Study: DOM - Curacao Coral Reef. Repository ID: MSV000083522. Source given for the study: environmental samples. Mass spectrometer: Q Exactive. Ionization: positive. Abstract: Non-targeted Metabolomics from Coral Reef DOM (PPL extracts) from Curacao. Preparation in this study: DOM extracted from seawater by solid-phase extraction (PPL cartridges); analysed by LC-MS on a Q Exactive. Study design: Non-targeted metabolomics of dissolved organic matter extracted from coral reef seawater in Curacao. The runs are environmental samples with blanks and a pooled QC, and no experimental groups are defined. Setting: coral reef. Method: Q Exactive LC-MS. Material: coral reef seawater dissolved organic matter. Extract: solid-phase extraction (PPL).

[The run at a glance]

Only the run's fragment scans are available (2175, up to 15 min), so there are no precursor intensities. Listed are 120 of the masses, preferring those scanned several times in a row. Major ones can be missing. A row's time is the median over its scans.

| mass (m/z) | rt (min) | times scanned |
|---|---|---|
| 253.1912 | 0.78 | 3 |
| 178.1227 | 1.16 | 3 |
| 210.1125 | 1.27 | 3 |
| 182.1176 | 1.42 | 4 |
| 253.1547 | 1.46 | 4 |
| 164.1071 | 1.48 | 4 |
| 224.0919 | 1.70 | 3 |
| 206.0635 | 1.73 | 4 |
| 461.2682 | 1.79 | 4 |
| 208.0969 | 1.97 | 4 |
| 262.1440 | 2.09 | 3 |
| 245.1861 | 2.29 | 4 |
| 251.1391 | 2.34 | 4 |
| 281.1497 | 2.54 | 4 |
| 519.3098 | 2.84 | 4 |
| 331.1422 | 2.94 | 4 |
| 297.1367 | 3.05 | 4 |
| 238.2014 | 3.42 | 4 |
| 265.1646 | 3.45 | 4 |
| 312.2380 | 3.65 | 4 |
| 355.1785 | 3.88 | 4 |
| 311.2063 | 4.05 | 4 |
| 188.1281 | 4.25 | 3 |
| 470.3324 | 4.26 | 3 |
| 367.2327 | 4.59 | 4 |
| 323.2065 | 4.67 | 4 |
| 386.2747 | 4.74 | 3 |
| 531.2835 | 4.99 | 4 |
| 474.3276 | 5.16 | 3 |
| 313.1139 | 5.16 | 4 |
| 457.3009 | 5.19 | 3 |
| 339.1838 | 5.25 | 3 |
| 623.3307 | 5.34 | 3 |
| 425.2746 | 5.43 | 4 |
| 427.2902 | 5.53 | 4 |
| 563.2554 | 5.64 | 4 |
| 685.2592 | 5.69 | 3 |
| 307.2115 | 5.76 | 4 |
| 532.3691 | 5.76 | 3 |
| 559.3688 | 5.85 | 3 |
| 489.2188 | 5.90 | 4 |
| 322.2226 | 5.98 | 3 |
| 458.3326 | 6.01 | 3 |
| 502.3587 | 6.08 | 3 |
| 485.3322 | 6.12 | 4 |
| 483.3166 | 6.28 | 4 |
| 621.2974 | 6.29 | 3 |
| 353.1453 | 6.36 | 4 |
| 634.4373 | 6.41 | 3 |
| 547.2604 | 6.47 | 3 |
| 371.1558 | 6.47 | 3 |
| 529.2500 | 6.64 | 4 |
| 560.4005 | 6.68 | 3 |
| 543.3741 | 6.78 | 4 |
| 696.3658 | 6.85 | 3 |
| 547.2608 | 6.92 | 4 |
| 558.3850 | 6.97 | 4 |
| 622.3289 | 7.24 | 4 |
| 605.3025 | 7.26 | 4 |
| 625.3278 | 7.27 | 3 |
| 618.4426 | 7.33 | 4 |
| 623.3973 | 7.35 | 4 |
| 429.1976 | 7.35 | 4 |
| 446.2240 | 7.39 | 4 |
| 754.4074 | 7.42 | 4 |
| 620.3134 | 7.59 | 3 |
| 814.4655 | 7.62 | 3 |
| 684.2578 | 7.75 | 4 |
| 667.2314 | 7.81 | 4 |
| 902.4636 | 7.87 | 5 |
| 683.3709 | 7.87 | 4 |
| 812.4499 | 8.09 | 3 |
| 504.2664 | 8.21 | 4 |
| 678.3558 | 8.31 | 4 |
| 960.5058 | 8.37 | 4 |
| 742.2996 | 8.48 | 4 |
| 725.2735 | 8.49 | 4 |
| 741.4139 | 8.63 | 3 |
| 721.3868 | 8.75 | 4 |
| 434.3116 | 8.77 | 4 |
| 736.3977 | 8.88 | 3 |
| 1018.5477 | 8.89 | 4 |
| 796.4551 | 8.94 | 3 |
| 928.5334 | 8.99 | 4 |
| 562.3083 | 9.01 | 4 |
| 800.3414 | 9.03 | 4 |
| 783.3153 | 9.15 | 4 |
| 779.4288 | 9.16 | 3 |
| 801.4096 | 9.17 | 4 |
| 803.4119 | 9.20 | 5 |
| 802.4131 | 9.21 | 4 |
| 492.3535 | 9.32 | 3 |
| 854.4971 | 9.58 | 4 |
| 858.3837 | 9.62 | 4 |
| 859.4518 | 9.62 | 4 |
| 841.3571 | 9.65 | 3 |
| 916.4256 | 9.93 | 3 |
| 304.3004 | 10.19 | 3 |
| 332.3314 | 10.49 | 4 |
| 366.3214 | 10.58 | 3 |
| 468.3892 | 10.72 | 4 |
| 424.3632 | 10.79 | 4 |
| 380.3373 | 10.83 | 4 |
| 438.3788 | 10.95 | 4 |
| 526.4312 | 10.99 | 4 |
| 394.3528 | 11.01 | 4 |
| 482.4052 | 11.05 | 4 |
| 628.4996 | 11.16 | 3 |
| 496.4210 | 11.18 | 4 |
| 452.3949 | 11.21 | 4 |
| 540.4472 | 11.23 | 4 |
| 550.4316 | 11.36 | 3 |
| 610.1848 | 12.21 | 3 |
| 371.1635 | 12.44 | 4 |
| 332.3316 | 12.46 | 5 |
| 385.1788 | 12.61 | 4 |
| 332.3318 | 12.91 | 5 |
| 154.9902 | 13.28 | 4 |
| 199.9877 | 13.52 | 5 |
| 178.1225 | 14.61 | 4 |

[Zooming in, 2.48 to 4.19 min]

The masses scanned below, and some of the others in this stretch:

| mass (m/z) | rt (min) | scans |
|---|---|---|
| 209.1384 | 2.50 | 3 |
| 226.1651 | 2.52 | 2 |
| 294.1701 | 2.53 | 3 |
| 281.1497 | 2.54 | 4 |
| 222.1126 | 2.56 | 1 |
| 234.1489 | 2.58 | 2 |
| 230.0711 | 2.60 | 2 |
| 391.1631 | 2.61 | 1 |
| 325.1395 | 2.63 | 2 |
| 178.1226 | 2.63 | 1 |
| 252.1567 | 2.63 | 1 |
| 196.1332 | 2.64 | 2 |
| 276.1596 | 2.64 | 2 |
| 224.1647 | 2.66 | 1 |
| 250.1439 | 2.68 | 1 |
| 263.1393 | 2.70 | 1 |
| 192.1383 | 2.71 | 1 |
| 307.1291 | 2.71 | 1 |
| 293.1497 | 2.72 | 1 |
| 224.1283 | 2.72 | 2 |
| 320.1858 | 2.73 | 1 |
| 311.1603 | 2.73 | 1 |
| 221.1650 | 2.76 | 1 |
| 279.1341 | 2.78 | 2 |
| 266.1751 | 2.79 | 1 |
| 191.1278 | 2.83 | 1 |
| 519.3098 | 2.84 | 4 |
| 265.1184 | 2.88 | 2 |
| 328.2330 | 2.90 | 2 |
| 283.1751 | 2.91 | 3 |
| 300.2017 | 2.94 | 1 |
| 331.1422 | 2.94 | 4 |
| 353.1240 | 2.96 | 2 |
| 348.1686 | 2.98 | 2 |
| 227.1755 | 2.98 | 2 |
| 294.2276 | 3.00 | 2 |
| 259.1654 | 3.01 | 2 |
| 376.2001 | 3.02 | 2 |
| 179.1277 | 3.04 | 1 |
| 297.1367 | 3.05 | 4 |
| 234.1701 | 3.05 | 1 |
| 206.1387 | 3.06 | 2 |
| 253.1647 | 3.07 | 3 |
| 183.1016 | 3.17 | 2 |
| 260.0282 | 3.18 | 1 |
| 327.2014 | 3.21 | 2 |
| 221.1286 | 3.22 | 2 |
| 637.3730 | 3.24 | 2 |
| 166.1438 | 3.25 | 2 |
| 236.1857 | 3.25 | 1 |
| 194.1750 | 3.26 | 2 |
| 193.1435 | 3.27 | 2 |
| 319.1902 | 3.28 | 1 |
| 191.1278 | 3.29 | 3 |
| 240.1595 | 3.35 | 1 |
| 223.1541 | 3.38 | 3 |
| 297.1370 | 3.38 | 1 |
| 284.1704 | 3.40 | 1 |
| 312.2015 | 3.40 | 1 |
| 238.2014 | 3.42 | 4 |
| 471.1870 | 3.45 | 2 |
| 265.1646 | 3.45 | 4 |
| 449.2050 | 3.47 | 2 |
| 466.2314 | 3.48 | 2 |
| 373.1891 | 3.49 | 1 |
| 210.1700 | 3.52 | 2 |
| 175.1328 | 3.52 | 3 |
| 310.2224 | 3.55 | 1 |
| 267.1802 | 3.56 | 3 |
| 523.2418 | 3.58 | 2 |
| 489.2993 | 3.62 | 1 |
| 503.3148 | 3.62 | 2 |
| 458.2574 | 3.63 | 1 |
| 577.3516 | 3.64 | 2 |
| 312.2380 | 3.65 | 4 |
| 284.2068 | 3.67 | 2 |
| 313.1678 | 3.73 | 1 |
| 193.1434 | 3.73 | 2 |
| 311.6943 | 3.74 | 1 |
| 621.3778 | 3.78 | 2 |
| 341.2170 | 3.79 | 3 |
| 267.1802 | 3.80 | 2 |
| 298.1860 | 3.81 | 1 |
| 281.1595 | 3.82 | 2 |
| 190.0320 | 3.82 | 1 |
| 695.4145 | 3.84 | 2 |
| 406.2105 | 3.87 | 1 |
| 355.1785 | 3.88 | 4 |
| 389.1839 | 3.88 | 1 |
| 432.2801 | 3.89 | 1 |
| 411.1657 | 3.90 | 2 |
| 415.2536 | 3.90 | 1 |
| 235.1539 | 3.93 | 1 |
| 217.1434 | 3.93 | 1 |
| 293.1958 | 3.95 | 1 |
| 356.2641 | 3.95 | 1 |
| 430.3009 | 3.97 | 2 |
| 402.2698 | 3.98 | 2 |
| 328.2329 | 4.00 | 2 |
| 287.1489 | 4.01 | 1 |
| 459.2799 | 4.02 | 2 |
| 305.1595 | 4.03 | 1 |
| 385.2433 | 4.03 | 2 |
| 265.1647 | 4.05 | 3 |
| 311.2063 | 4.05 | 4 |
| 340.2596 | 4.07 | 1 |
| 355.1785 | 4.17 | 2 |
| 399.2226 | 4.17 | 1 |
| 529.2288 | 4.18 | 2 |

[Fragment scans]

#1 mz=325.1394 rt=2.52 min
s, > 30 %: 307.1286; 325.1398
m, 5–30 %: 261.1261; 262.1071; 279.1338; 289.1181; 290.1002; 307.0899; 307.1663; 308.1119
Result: The ion is C15H21N2O6+. Confidence 0.99.
Peak assignments: 262.1071 = C14H16NO4+ (CH5NO2 lost); 279.1338 = C14H19N2O4+ (CH2O2 lost); 289.1181 = C15H17N2O4+ (2 H2O lost); 307.1286 = C15H19N2O5+ (H2O lost); 308.1119 = C15H18NO6+ (NH3 lost); 325.1398 = precursor

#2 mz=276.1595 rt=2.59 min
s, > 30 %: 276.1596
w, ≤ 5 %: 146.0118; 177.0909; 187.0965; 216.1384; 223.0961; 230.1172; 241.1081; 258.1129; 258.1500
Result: The ion is C16H22NO3+. Confidence 0.99.
Peak assignments: 177.0909 = C11H13O2+ (C5H9NO lost); 216.1384 = C14H18NO+ (C2H4O2 lost); 230.1172 = C14H16NO2+ (C2H6O lost); 276.1596 = precursor

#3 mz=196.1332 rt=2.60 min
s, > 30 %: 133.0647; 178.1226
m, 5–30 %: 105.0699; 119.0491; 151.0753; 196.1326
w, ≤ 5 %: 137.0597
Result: The ion is C11H18NO2+. Confidence 1.00.
Peak assignments: 105.0699 = C8H9+ (C3H9NO2 lost); 119.0491 = C8H7O+; 133.0647 = C9H9O+; 151.0753 = C9H11O2+ (C2H7N lost); 178.1226 = C11H16NO+ (H2O lost); 196.1326 = precursor

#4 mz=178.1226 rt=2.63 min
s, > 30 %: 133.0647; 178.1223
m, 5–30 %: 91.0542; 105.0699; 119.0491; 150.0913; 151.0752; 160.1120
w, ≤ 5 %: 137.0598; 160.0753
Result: C11H16NO+; most likely C11H15NO as [M+H]+. No structure assigned. Confidence 0.77.
Peak assignments: 91.0542 = C7H7+ (C4H9NO lost); 105.0699 = C8H9+ (C3H7NO lost); 119.0491 = C8H7O+ (C3H9N lost); 133.0647 = C9H9O+ (C2H7N lost); 150.0913 = C9H12NO+ (C2H4 lost); 160.1120 = C11H14N+ (H2O lost); 178.1223 = precursor

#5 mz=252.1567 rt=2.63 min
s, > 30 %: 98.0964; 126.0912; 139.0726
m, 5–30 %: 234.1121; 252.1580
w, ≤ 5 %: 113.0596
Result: By mass alone: 126.0912 C7H12NO+, 98.0964 C6H12N+. Ranked ion formulas (unconfirmed): C12H23NNaO3+, score 0.11. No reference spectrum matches.

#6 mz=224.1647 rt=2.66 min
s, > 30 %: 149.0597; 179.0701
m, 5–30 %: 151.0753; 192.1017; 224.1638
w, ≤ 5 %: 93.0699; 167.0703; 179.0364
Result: The ion is C13H22NO2+. A better scan would help confirm this. Much of the strong signal is not assigned to this ion.

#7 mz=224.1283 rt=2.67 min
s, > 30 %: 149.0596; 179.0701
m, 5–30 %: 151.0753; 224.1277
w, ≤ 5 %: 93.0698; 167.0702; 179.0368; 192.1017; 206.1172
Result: The ion is C12H18NO3+. Confidence 1.00.
Peak assignments: 149.0596 = C9H9O2+ (C3H9NO lost); 151.0753 = C9H11O2+ (C3H7NO lost); 167.0702 = C9H11O3+ (C3H7N lost); 179.0701 = C10H11O3+ (C2H7N lost); 192.1017 = C11H14NO2+ (CH4O lost); 224.1277 = precursor

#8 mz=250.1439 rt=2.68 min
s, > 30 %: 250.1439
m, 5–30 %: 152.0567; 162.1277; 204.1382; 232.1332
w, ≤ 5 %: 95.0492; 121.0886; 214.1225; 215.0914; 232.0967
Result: The ion is C14H20NO3+. Confidence 1.00.
Peak assignments: 95.0492 = C6H7O+; 121.0886 = C8H11N+•; 162.1277 = C11H16N+ (C3H4O3 lost); 204.1382 = C13H18NO+ (CH2O2 lost); 214.1225 = C14H16NO+ (2 H2O lost); 232.1332 = C14H18NO2+ (H2O lost); 250.1439 = precursor

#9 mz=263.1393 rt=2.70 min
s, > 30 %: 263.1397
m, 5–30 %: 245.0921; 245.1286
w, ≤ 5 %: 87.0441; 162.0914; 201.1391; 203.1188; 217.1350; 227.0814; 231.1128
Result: The ion is C14H19N2O3+. Confidence 0.99.
Peak assignments: 87.0441 = C4H7O2+; 162.0914 = C10H12NO+; 201.1391 = C13H17N2+ (CH2O3 lost); 203.1188 = C12H15N2O+ (C2H4O2 lost); 231.1128 = C13H15N2O2+ (CH4O lost); 245.1286 = C14H17N2O2+ (H2O lost); 263.1397 = precursor

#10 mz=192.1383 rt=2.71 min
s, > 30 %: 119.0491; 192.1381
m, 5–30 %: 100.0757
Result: The ion is C12H18NO+. Confidence 1.00. Class: Benzene and substituted derivatives.
Peak assignments: 100.0757 = C5H10NO+ (C7H8 lost); 119.0491 = C8H7O+ (C4H11N lost); 192.1381 = precursor

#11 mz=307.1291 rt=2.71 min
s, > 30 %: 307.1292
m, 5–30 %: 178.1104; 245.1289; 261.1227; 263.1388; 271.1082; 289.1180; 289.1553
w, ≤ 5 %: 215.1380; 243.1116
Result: The ion is C15H19N2O5+. Confidence 0.99.
Peak assignments: 178.1104 = C10H14N2O+•; 245.1289 = C14H17N2O2+ (CH2O3 lost); 261.1227 = C14H17N2O3+ (CH2O2 lost); 263.1388 = C14H19N2O3+ (CO2 lost); 271.1082 = C15H15N2O3+ (2 H2O lost); 289.1180 = C15H17N2O4+ (H2O lost); 307.1292 = precursor

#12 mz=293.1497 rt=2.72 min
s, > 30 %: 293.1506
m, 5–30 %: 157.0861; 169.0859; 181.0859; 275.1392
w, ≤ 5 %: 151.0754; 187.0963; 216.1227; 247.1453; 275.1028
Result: The ion is C15H21N2O4+. Confidence 0.98.
Peak assignments: 151.0754 = C9H11O2+; 157.0861 = C8H13O3+; 169.0859 = C9H13O3+; 181.0859 = C10H13O3+; 187.0963 = C9H15O4+; 216.1227 = C10H18NO4+ (C5H3N lost); 275.1392 = C15H19N2O3+ (H2O lost); 293.1506 = precursor

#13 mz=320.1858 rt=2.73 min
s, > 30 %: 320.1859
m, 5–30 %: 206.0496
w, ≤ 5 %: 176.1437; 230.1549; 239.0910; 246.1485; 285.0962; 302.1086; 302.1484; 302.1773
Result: Ion formula probably C18H26NO4+.

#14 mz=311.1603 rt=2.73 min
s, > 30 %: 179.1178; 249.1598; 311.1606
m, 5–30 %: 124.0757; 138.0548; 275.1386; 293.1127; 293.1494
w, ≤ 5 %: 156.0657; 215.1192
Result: Ion formula probably C15H23N2O5+. Confidence 0.65.
Peak assignments: 124.0757 = C7H10NO+; 138.0548 = C7H8NO2+; 156.0657 = C7H10NO3+; 179.1178 = C10H15N2O+; 249.1598 = C14H21N2O2+ (CH2O3 lost); 275.1386 = C15H19N2O3+ (2 H2O lost); 293.1494 = C15H21N2O4+ (H2O lost); 311.1606 = precursor

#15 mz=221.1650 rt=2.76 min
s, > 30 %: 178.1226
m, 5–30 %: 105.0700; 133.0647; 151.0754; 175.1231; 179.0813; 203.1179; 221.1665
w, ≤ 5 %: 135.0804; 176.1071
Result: The ion is C13H21N2O+. Confidence 0.94.
Peak assignments: 105.0700 = C8H9+; 133.0647 = C9H9O+ (C4H12N2 lost); 135.0804 = C9H11O+ (C4H10N2 lost); 175.1231 = C11H15N2+ (C2H6O lost); 178.1226 = C11H16NO+ (C2H5N lost); 221.1665 = precursor

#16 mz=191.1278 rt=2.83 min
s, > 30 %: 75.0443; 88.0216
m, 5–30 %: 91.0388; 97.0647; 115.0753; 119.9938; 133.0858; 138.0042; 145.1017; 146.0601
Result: The ion is C9H19O4+. Confidence 0.97.
Peak assignments: 75.0443 = C3H7O2+; 91.0388 = C3H7O3+; 97.0647 = C6H9O+; 115.0753 = C6H11O2+ (C3H8O2 lost); 133.0858 = C6H13O3+ (C3H6O lost)

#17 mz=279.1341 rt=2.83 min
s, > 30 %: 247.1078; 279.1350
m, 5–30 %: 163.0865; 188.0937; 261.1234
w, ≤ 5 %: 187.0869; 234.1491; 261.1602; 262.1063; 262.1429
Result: The ion is C14H19N2O4+. Confidence 0.95.
Peak assignments: 163.0865 = C9H11N2O+; 187.0869 = C11H11N2O+ (C3H8O3 lost); 188.0937 = C11H12N2O+•; 247.1078 = C13H15N2O3+ (CH4O lost); 261.1234 = C14H17N2O3+ (H2O lost); 262.1063 = C14H16NO4+ (NH3 lost); 279.1350 = precursor

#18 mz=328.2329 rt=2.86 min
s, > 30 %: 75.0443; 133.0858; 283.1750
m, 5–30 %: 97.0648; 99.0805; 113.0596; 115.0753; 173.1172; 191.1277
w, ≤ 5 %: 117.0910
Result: C14H34NO7+; most likely C14H30O7 as [M+NH4]+. No structure assigned. Confidence 0.97.
Peak assignments: 75.0443 = C3H7O2+; 97.0648 = C6H9O+; 99.0805 = C6H11O+; 113.0596 = C6H9O2+; 115.0753 = C6H11O2+; 117.0910 = C6H13O2+; 133.0858 = C6H13O3+; 173.1172 = C9H17O3+; 283.1750 = C12H27O7+ (C2H7N lost)

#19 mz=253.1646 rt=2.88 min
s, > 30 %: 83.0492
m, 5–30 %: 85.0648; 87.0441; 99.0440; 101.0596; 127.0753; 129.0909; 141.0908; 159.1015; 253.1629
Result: C11H25O6+; most likely C11H24O6 as [M+H]+. No structure assigned. Confidence 0.95.
Peak assignments: 83.0492 = C5H7O+; 85.0648 = C5H9O+; 87.0441 = C4H7O2+; 99.0440 = C5H7O2+; 101.0596 = C5H9O2+; 127.0753 = C7H11O2+; 129.0909 = C7H13O2+; 141.0908 = C8H13O2+; 159.1015 = C8H15O3+; 253.1629 = precursor

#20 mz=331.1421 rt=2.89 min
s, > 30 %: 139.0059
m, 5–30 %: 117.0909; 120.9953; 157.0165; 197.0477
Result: C12H27O8S+; most likely C12H26O8S as [M+H]+. No structure assigned. Confidence 0.92.
Peak assignments: 117.0909 = C6H13O2+; 120.9953 = C3H5O3S+; 139.0059 = C3H7O4S+; 157.0165 = C3H9O5S+; 197.0477 = C6H13O5S+
Candidates for C12H26O8S [M+H]+, with the chance of each: CC(O)COC(C)COC(C)COCC(O)CS(=O)(=O)O (in silico): 6%; CC(CO)OCC(C)OCC(C)OCC(O)CS(=O)(=O)O (in silico): 6%; none of these: 88%

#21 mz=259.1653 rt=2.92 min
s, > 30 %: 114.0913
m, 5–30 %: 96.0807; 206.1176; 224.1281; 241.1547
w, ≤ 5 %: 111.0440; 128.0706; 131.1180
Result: C12H23N2O4+; most likely C12H22N2O4 as [M+H]+. No structure assigned. Confidence 0.99. Class: Fatty Acyls.
Peak assignments: 96.0807 = C6H10N+; 114.0913 = C6H12NO+; 206.1176 = C12H16NO2+ (2 H2O + NH3 lost); 224.1281 = C12H18NO3+ (H2O + NH3 lost); 241.1547 = C12H21N2O3+ (H2O lost)
Candidates for C12H22N2O4 [M+H]+, with the chance of each: NC(=O)CCCCCNC(=O)CCCCC(=O)O (in silico): 15%; none of these: 85%

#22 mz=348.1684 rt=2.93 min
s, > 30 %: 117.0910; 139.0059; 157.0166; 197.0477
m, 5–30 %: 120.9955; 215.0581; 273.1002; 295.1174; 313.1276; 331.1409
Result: Comes out with scan 20, and together they fit one molecule, C12H26O8S, as [M+H]+ there and [M+NH4]+ here. That would make the ion C12H30NO8S+.
Peak assignments: 117.0910 = C6H13O2+; 120.9955 = C3H5O3S+; 139.0059 = C3H7O4S+; 157.0166 = C3H9O5S+; 215.0581 = C6H15O6S+; 273.1002 = C9H21O7S+ (C3H9NO lost); 331.1409 = C12H27O8S+ (NH3 lost)
Candidates for C12H26O8S [M+NH4]+, with the chance of each: CC(O)COC(C)COC(C)COCC(O)CS(=O)(=O)O (in silico): 5%; CC(CO)OCC(C)OCC(C)OCC(O)CS(=O)(=O)O (in silico): 5%; none of these: 90%

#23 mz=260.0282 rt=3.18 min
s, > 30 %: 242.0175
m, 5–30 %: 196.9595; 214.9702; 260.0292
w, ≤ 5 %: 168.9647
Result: C10H15BrNO2+; most likely C10H14BrNO2 as [M+H]+. No structure assigned. Confidence 1.00. Class: Benzene and substituted derivatives.
Peak assignments: 168.9647 = C7H6Br+ (C3H9NO2 lost); 196.9595 = C8H6BrO+; 214.9702 = C8H8BrO2+ (C2H7N lost); 242.0175 = C10H13BrNO+ (H2O lost); 260.0292 = precursor
Candidates for C10H14BrNO2 [M+H]+, with the chance of each: CN(C)Cc1cc(Br)cc(CO)c1O (in silico): 14%; none of these: 86%

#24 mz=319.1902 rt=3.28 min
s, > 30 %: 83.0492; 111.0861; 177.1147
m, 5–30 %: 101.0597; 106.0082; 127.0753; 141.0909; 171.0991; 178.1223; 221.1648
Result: By mass alone: 141.0909 C8H13O2+, 127.0753 C7H11O2+, 101.0597 C5H9O2+, 83.0492 C5H7O+. Formula: undetermined. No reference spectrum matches.

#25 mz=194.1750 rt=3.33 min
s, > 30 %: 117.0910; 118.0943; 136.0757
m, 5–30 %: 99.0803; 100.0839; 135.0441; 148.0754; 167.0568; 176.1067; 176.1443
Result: Formula: undetermined. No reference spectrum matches.

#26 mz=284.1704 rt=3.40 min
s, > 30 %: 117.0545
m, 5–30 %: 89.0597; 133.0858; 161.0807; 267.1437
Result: Tentatively COC(=O)COCCOCCOCCOCCO (C11H22O7, [M+NH4]+). Confidence 0.69. Class: Carboxylic acids and derivatives.
Peak assignments: 89.0597 = C4H9O2+; 117.0545 = C5H9O3+; 133.0858 = C6H13O3+; 267.1437 = C11H23O7+ (NH3 lost)
Candidates for C11H22O7 [M+NH4]+, with the chance of each: COC(=O)COCCOCCOCCOCCO: 69%; none of these: 31%

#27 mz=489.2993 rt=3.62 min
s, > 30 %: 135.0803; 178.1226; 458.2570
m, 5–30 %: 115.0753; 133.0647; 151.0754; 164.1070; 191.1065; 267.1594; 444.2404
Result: Losses from the precursor: CH5N to 458.2570, C2H7N to 444.2404. By mass alone: 164.1070 C10H14NO+, 135.0803 C9H11O+, 115.0753 C6H11O2+. Ranked ion formulas (unconfirmed): C24H45N2O6S+, score 0.39. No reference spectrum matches.

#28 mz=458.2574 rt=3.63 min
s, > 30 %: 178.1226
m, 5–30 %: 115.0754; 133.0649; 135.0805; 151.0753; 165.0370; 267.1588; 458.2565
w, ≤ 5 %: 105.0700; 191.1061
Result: Ranked ion formulas (unconfirmed): C23H40NO6S+, score 0.68. If right, neutral C23H39NO6S, [M+H]+. Under C23H40NO6S+: fragment formulas: 267.1588 C15H23O4+, 191.1061 C12H15O2+, 178.1226 C11H16NO+, 165.0370 C9H9OS+, 151.0753 C9H11O2+, 135.0805 C9H11O+, 133.0649 C9H9O+, 115.0754 C6H11O2+, 105.0700 C8H9+. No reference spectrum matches.

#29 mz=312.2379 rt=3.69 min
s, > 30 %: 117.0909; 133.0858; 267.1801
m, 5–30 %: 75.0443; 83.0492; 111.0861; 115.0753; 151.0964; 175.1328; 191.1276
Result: C14H34NO6+; most likely C14H30O6 as [M+NH4]+. No structure assigned. Confidence 0.94.
Peak assignments: 75.0443 = C3H7O2+; 83.0492 = C5H7O+; 115.0753 = C6H11O2+; 117.0909 = C6H13O2+; 133.0858 = C6H13O3+; 151.0964 = C6H15O4+; 267.1801 = C12H27O6+ (C2H7N lost)

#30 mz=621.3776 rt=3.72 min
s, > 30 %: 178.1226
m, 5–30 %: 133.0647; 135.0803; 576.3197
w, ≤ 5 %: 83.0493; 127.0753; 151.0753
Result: Losses from the precursor: C2H7N to 576.3197. By mass alone: 135.0803 C9H11O+. Formula: undetermined. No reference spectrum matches.

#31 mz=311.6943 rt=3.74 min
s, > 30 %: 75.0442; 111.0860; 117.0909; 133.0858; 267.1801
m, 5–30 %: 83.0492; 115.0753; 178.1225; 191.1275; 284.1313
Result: By mass alone: 83.0492 C5H7O+, 75.0442 C3H7O2+. Formula: undetermined. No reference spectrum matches.

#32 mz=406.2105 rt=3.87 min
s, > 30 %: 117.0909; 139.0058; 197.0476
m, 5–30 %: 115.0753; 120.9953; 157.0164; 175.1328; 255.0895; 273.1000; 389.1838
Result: C15H36NO9S+; most likely C15H32O9S as [M+NH4]+. No structure assigned. Confidence 0.96.
Peak assignments: 115.0753 = C6H11O2+; 117.0909 = C6H13O2+; 120.9953 = C3H5O3S+; 139.0058 = C3H7O4S+; 157.0164 = C3H9O5S+; 175.1328 = C9H19O3+; 197.0476 = C6H13O5S+; 273.1000 = C9H21O7S+; 389.1838 = C15H33O9S+ (NH3 lost)
Candidates for C15H32O9S [M+NH4]+, with the chance of each: CC(CO)OCC(C)OCC(C)OCC(C)OCC(O)CS(=O)(=O)O (in silico): 6%; CC(O)COC(C)COC(C)COC(C)COCC(O)CS(=O)(=O)O (in silico): 4%; none of these: 90%

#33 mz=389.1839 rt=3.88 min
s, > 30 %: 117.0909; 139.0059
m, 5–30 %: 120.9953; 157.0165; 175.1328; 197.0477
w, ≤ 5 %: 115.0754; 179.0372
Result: Comes out with scan 32, and together they fit one molecule, C15H32O9S, as [M+NH4]+ there and [M+H]+ here. The ion is then C15H33O9S+.
Peak assignments: 117.0909 = C6H13O2+; 120.9953 = C3H5O3S+; 139.0059 = C3H7O4S+; 157.0165 = C3H9O5S+; 175.1328 = C9H19O3+; 197.0477 = C6H13O5S+

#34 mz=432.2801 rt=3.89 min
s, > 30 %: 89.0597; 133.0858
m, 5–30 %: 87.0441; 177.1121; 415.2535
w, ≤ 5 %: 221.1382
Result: [M+NH4]+ of C18H38O10, probably Nonaethylene glycol, OCCOCCOCCOCCOCCOCCOCCOCCOCCO. Confidence 0.88. Class: Organooxygen compounds.
Peak assignments: 87.0441 = C4H7O2+; 89.0597 = C4H9O2+; 133.0858 = C6H13O3+; 177.1121 = C8H17O4+; 415.2535 = C18H39O10+ (NH3 lost)
Candidates for C18H38O10 [M+NH4]+, with the chance of each: Nonaethylene glycol, OCCOCCOCCOCCOCCOCCOCCOCCOCCO: 88%; none of these: 12%

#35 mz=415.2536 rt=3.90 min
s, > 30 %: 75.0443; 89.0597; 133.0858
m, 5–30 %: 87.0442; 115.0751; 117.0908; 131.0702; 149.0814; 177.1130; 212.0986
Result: Elutes with scan 34, and the two masses fit one molecule, C18H38O10, as [M+NH4]+ there and [M+H]+ here. The ion is then C18H39O10+.
Peak assignments: 75.0443 = C3H7O2+; 87.0442 = C4H7O2+; 89.0597 = C4H9O2+; 115.0751 = C6H11O2+; 117.0908 = C6H13O2+; 131.0702 = C6H11O3+; 133.0858 = C6H13O3+; 149.0814 = C6H13O4+; 177.1130 = C8H17O4+

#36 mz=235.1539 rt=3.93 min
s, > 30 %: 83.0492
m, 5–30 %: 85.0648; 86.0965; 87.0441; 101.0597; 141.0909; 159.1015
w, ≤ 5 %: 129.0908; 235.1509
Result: The ion is C11H23O5+. Confidence 0.99.
Peak assignments: 83.0492 = C5H7O+; 85.0648 = C5H9O+; 87.0441 = C4H7O2+; 101.0597 = C5H9O2+; 141.0909 = C8H13O2+; 159.1015 = C8H15O3+ (C3H8O2 lost)

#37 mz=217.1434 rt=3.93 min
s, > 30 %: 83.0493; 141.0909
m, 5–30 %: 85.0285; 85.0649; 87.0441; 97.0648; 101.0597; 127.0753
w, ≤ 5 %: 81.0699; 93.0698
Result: C11H21O4+; most likely C11H20O4 as [M+H]+. No structure assigned. Confidence 0.83.
Peak assignments: 83.0493 = C5H7O+; 85.0285 = C4H5O2+; 85.0649 = C5H9O+; 87.0441 = C4H7O2+; 97.0648 = C6H9O+; 101.0597 = C5H9O2+; 127.0753 = C7H11O2+ (C4H10O2 lost); 141.0909 = C8H13O2+ (C3H8O2 lost)
Candidates for C11H20O4 [M+H]+, with the chance of each: 2,2-bis(prop-2-enoxymethyl)propane-1,3-diol, C=CCOCC(CO)(CO)COCC=C: 6%; 1,6-dihydroxyhexyl 2-methylbut-2-enoate, CC=C(C)C(=O)OC(O)CCCCCO: 4%; Phomonol, CCCC1CC(O)C(O)C(CC(C)=O)O1: 4%; none of these: 86%

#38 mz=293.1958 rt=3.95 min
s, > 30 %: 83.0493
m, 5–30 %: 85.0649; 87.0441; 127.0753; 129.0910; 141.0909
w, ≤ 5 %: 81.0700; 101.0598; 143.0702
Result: C14H29O6+; most likely C14H28O6 as [M+H]+. No structure assigned. Confidence 0.90.
Peak assignments: 83.0493 = C5H7O+; 85.0649 = C5H9O+; 87.0441 = C4H7O2+; 101.0598 = C5H9O2+; 127.0753 = C7H11O2+; 129.0910 = C7H13O2+; 141.0909 = C8H13O2+

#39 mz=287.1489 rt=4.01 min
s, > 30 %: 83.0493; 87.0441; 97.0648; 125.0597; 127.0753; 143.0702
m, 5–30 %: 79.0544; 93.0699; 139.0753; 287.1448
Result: The ion is C14H23O6+. Confidence 1.00.
Peak assignments: 79.0544 = C6H7+; 83.0493 = C5H7O+; 87.0441 = C4H7O2+; 93.0699 = C7H9+; 97.0648 = C6H9O+; 125.0597 = C7H9O2+; 127.0753 = C7H11O2+; 139.0753 = C8H11O2+; 143.0702 = C7H11O3+

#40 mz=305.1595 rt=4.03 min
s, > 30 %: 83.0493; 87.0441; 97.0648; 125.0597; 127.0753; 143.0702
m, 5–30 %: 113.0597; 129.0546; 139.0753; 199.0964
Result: Ion formula probably C14H25O7+. Confidence 0.75.
Peak assignments: 83.0493 = C5H7O+; 87.0441 = C4H7O2+; 97.0648 = C6H9O+; 113.0597 = C6H9O2+; 125.0597 = C7H9O2+; 127.0753 = C7H11O2+; 129.0546 = C6H9O3+; 139.0753 = C8H11O2+; 143.0702 = C7H11O3+; 199.0964 = C10H15O4+

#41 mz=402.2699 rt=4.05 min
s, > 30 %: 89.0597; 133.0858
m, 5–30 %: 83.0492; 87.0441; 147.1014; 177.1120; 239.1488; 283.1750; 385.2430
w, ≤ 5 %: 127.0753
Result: C17H40NO9+; most likely C17H36O9 as [M+NH4]+. No structure assigned. Confidence 0.97. Class: Organooxygen compounds.
Peak assignments: 83.0492 = C5H7O+; 87.0441 = C4H7O2+; 89.0597 = C4H9O2+; 133.0858 = C6H13O3+; 147.1014 = C7H15O3+; 177.1120 = C8H17O4+; 239.1488 = C10H23O6+; 283.1750 = C12H27O7+; 385.2430 = C17H37O9+ (NH3 lost)

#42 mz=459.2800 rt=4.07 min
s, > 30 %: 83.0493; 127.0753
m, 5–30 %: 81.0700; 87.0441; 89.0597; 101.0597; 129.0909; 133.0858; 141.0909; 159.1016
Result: C20H43O11+; most likely C20H42O11 as [M+H]+. No structure assigned. Confidence 0.82. Class: Glycerolipids.
Peak assignments: 81.0700 = C6H9+; 83.0493 = C5H7O+; 87.0441 = C4H7O2+; 89.0597 = C4H9O2+; 101.0597 = C5H9O2+; 127.0753 = C7H11O2+; 129.0909 = C7H13O2+; 133.0858 = C6H13O3+; 141.0909 = C8H13O2+; 159.1016 = C8H15O3+

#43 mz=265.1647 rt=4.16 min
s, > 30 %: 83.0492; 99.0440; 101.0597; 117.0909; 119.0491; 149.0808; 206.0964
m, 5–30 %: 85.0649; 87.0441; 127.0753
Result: The ion is C12H25O6+. Confidence 0.97.
Peak assignments: 83.0492 = C5H7O+; 85.0649 = C5H9O+; 87.0441 = C4H7O2+; 99.0440 = C5H7O2+; 101.0597 = C5H9O2+; 117.0909 = C6H13O2+; 119.0491 = C8H7O+; 127.0753 = C7H11O2+; 149.0808 = C6H13O4+

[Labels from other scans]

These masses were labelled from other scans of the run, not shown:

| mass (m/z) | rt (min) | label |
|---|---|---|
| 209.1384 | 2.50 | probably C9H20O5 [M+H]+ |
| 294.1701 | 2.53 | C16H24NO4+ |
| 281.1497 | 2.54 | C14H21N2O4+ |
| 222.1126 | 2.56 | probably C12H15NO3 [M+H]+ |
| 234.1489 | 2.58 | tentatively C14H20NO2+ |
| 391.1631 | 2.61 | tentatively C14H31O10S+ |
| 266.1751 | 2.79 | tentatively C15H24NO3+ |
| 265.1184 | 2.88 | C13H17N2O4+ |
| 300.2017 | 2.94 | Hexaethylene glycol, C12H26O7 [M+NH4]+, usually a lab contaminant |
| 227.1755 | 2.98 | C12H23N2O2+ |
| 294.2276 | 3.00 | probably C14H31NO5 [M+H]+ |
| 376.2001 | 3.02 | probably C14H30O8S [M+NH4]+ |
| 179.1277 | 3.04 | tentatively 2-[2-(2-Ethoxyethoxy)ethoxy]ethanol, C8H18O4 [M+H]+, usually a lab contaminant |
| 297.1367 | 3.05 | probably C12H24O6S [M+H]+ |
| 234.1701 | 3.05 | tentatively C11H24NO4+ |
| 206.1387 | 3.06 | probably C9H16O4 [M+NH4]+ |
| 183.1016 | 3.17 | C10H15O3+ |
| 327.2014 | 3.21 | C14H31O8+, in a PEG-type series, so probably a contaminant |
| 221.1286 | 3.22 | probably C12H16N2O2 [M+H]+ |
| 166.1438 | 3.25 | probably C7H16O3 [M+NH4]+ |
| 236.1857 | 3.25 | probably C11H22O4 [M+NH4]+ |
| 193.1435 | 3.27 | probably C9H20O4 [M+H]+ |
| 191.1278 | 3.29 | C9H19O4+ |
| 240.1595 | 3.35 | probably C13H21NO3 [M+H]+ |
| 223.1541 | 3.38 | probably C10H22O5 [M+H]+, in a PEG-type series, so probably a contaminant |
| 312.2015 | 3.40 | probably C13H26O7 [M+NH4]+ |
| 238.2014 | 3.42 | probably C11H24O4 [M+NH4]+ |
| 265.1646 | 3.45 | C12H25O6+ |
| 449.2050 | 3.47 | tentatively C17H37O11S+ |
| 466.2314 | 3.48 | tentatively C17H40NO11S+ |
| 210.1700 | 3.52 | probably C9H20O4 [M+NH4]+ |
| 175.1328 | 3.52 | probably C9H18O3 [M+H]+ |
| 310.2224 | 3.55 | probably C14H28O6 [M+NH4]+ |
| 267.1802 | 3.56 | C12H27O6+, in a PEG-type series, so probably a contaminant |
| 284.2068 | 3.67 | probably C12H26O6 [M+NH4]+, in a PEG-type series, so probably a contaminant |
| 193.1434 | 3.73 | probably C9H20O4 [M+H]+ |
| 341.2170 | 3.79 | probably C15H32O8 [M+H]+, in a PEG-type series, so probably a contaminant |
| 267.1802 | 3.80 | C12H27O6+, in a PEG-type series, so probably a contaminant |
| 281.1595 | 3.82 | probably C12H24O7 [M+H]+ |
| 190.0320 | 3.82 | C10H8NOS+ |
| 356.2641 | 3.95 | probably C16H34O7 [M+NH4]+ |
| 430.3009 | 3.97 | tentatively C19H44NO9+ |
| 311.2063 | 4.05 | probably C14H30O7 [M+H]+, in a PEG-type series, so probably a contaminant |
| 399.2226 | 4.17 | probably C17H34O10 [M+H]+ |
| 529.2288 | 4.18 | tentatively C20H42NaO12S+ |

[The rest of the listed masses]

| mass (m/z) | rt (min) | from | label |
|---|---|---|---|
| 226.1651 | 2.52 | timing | probably [M+NH4]+ of the molecule that gives 209.1384 (C9H20O5) |
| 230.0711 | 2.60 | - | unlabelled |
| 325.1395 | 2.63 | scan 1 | C15H21N2O6+ |
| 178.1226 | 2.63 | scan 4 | probably C11H15NO [M+H]+ |
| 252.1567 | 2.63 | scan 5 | unlabelled |
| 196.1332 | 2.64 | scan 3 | C11H18NO2+ |
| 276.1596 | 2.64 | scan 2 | C16H22NO3+ |
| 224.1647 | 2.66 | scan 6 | probably C13H22NO2+ (the spectrum may be mixed) |
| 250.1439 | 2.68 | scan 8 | C14H20NO3+ |
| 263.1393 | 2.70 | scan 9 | C14H19N2O3+ |
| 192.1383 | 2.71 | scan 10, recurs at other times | C12H18NO+ (perhaps background, or a peak's tail) |
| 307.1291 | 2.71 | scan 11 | C15H19N2O5+ |
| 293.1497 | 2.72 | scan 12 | C15H21N2O4+ |
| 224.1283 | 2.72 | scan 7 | C12H18NO3+ |
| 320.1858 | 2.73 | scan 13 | tentatively C18H26NO4+ |
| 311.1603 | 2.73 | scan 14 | tentatively C15H23N2O5+ |
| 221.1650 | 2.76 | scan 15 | C13H21N2O+ |
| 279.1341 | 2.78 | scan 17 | C14H19N2O4+ |
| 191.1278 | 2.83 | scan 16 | C9H19O4+ |
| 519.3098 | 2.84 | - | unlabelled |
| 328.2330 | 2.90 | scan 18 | probably C14H30O7 [M+NH4]+ |
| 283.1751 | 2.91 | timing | probably [M+H]+ of the molecule that gives 300.2017 (Hexaethylene glycol), usually a lab contaminant |
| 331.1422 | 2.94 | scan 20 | probably C12H26O8S [M+H]+ |
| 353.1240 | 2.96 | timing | probably [M+Na]+ of the molecule that gives 331.1422 (C12H26O8S) |
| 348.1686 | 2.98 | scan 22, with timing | probably [M+NH4]+ of the molecule that gives 331.1422 (C12H26O8S) |
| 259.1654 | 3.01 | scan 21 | probably C12H22N2O4 [M+H]+ |
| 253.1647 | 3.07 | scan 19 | probably C11H24O6 [M+H]+, in a PEG-type series, so probably a contaminant |
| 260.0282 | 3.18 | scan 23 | probably C10H14BrNO2 [M+H]+ |
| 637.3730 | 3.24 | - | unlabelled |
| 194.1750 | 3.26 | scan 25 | unlabelled |
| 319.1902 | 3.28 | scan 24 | unlabelled |
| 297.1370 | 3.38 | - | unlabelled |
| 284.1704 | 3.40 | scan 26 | tentatively COC(=O)COCCOCCOCCOCCO, C11H22O7 [M+NH4]+, usually a lab contaminant |
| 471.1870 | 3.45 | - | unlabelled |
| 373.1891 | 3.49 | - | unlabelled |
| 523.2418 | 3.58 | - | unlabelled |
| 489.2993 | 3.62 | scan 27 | unlabelled |
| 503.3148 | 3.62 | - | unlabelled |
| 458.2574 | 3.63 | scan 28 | unlabelled |
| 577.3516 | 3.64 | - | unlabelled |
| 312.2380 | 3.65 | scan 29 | probably C14H30O6 [M+NH4]+ |
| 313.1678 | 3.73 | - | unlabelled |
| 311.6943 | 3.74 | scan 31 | unlabelled |
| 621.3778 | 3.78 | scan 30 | unlabelled |
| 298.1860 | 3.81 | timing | probably [M+NH4]+ of the molecule that gives 281.1595 (C12H24O7) |
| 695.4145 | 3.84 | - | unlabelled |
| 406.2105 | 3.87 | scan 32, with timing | probably [M+NH4]+ of the molecule that gives 389.1839 (C15H32O9S) |
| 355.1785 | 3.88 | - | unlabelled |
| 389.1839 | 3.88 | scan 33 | probably C15H32O9S [M+H]+ |
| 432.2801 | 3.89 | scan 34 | likely Nonaethylene glycol, C18H38O10 [M+NH4]+, usually a lab contaminant |
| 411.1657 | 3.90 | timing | probably [M+Na]+ of the molecule that gives 389.1839 (C15H32O9S) |
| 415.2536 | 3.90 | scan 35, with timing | probably [M+H]+ of the molecule that gives 432.2801 (likely Nonaethylene glycol), usually a lab contaminant |
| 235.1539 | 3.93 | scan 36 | C11H23O5+ |
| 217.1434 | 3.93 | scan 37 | probably C11H20O4 [M+H]+ |
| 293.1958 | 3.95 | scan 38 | probably C14H28O6 [M+H]+ |
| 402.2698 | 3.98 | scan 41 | probably C17H36O9 [M+NH4]+, in a PEG-type series, so probably a contaminant |
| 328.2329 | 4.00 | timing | probably [M+NH4]+ of the molecule that gives 311.2063 (C14H30O7), in a PEG-type series, so probably a contaminant |
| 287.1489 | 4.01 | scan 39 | C14H23O6+ |
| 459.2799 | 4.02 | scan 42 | probably C20H42O11 [M+H]+, in a PEG-type series, so probably a contaminant |
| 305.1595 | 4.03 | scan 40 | tentatively C14H25O7+ |
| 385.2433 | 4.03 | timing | probably [M+H]+ of the molecule that gives 402.2698 (C17H36O9), in a PEG-type series, so probably a contaminant |
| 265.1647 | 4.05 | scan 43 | C12H25O6+ |
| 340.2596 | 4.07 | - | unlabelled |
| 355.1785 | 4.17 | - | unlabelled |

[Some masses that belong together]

- At 2.50 min, 2 masses probably come from one molecule, C9H20O5: 209.1384 [M+H]+ and 226.1651 [M+NH4]+.
- At 2.94 min, 2 masses probably come from one molecule, Hexaethylene glycol (C12H26O7), usually a lab contaminant: 300.2017 [M+NH4]+ and 283.1751 [M+H]+.
- At 2.94 min, 3 masses probably come from one molecule, C12H26O8S: 331.1422 [M+H]+, 353.1240 [M+Na]+ and 348.1686 [M+NH4]+.
- At 3.82 min, 2 masses probably come from one molecule, C12H24O7: 281.1595 [M+H]+ and 298.1860 [M+NH4]+.
- At 3.88 min, 3 masses probably come from one molecule, C15H32O9S: 389.1839 [M+H]+, 411.1657 [M+Na]+ and 406.2105 [M+NH4]+.
- At 3.89 min, 2 masses probably come from one molecule, likely Nonaethylene glycol (C18H38O10), usually a lab contaminant: 432.2801 [M+NH4]+ and 415.2536 [M+H]+.
- At 3.98 min, 2 masses probably come from one molecule, C17H36O9, in a PEG-type series, so probably a contaminant: 402.2698 [M+NH4]+ and 385.2433 [M+H]+.
- At 4.05 min, 2 masses probably come from one molecule, C14H30O7, in a PEG-type series, so probably a contaminant: 311.2063 [M+H]+ and 328.2329 [M+NH4]+.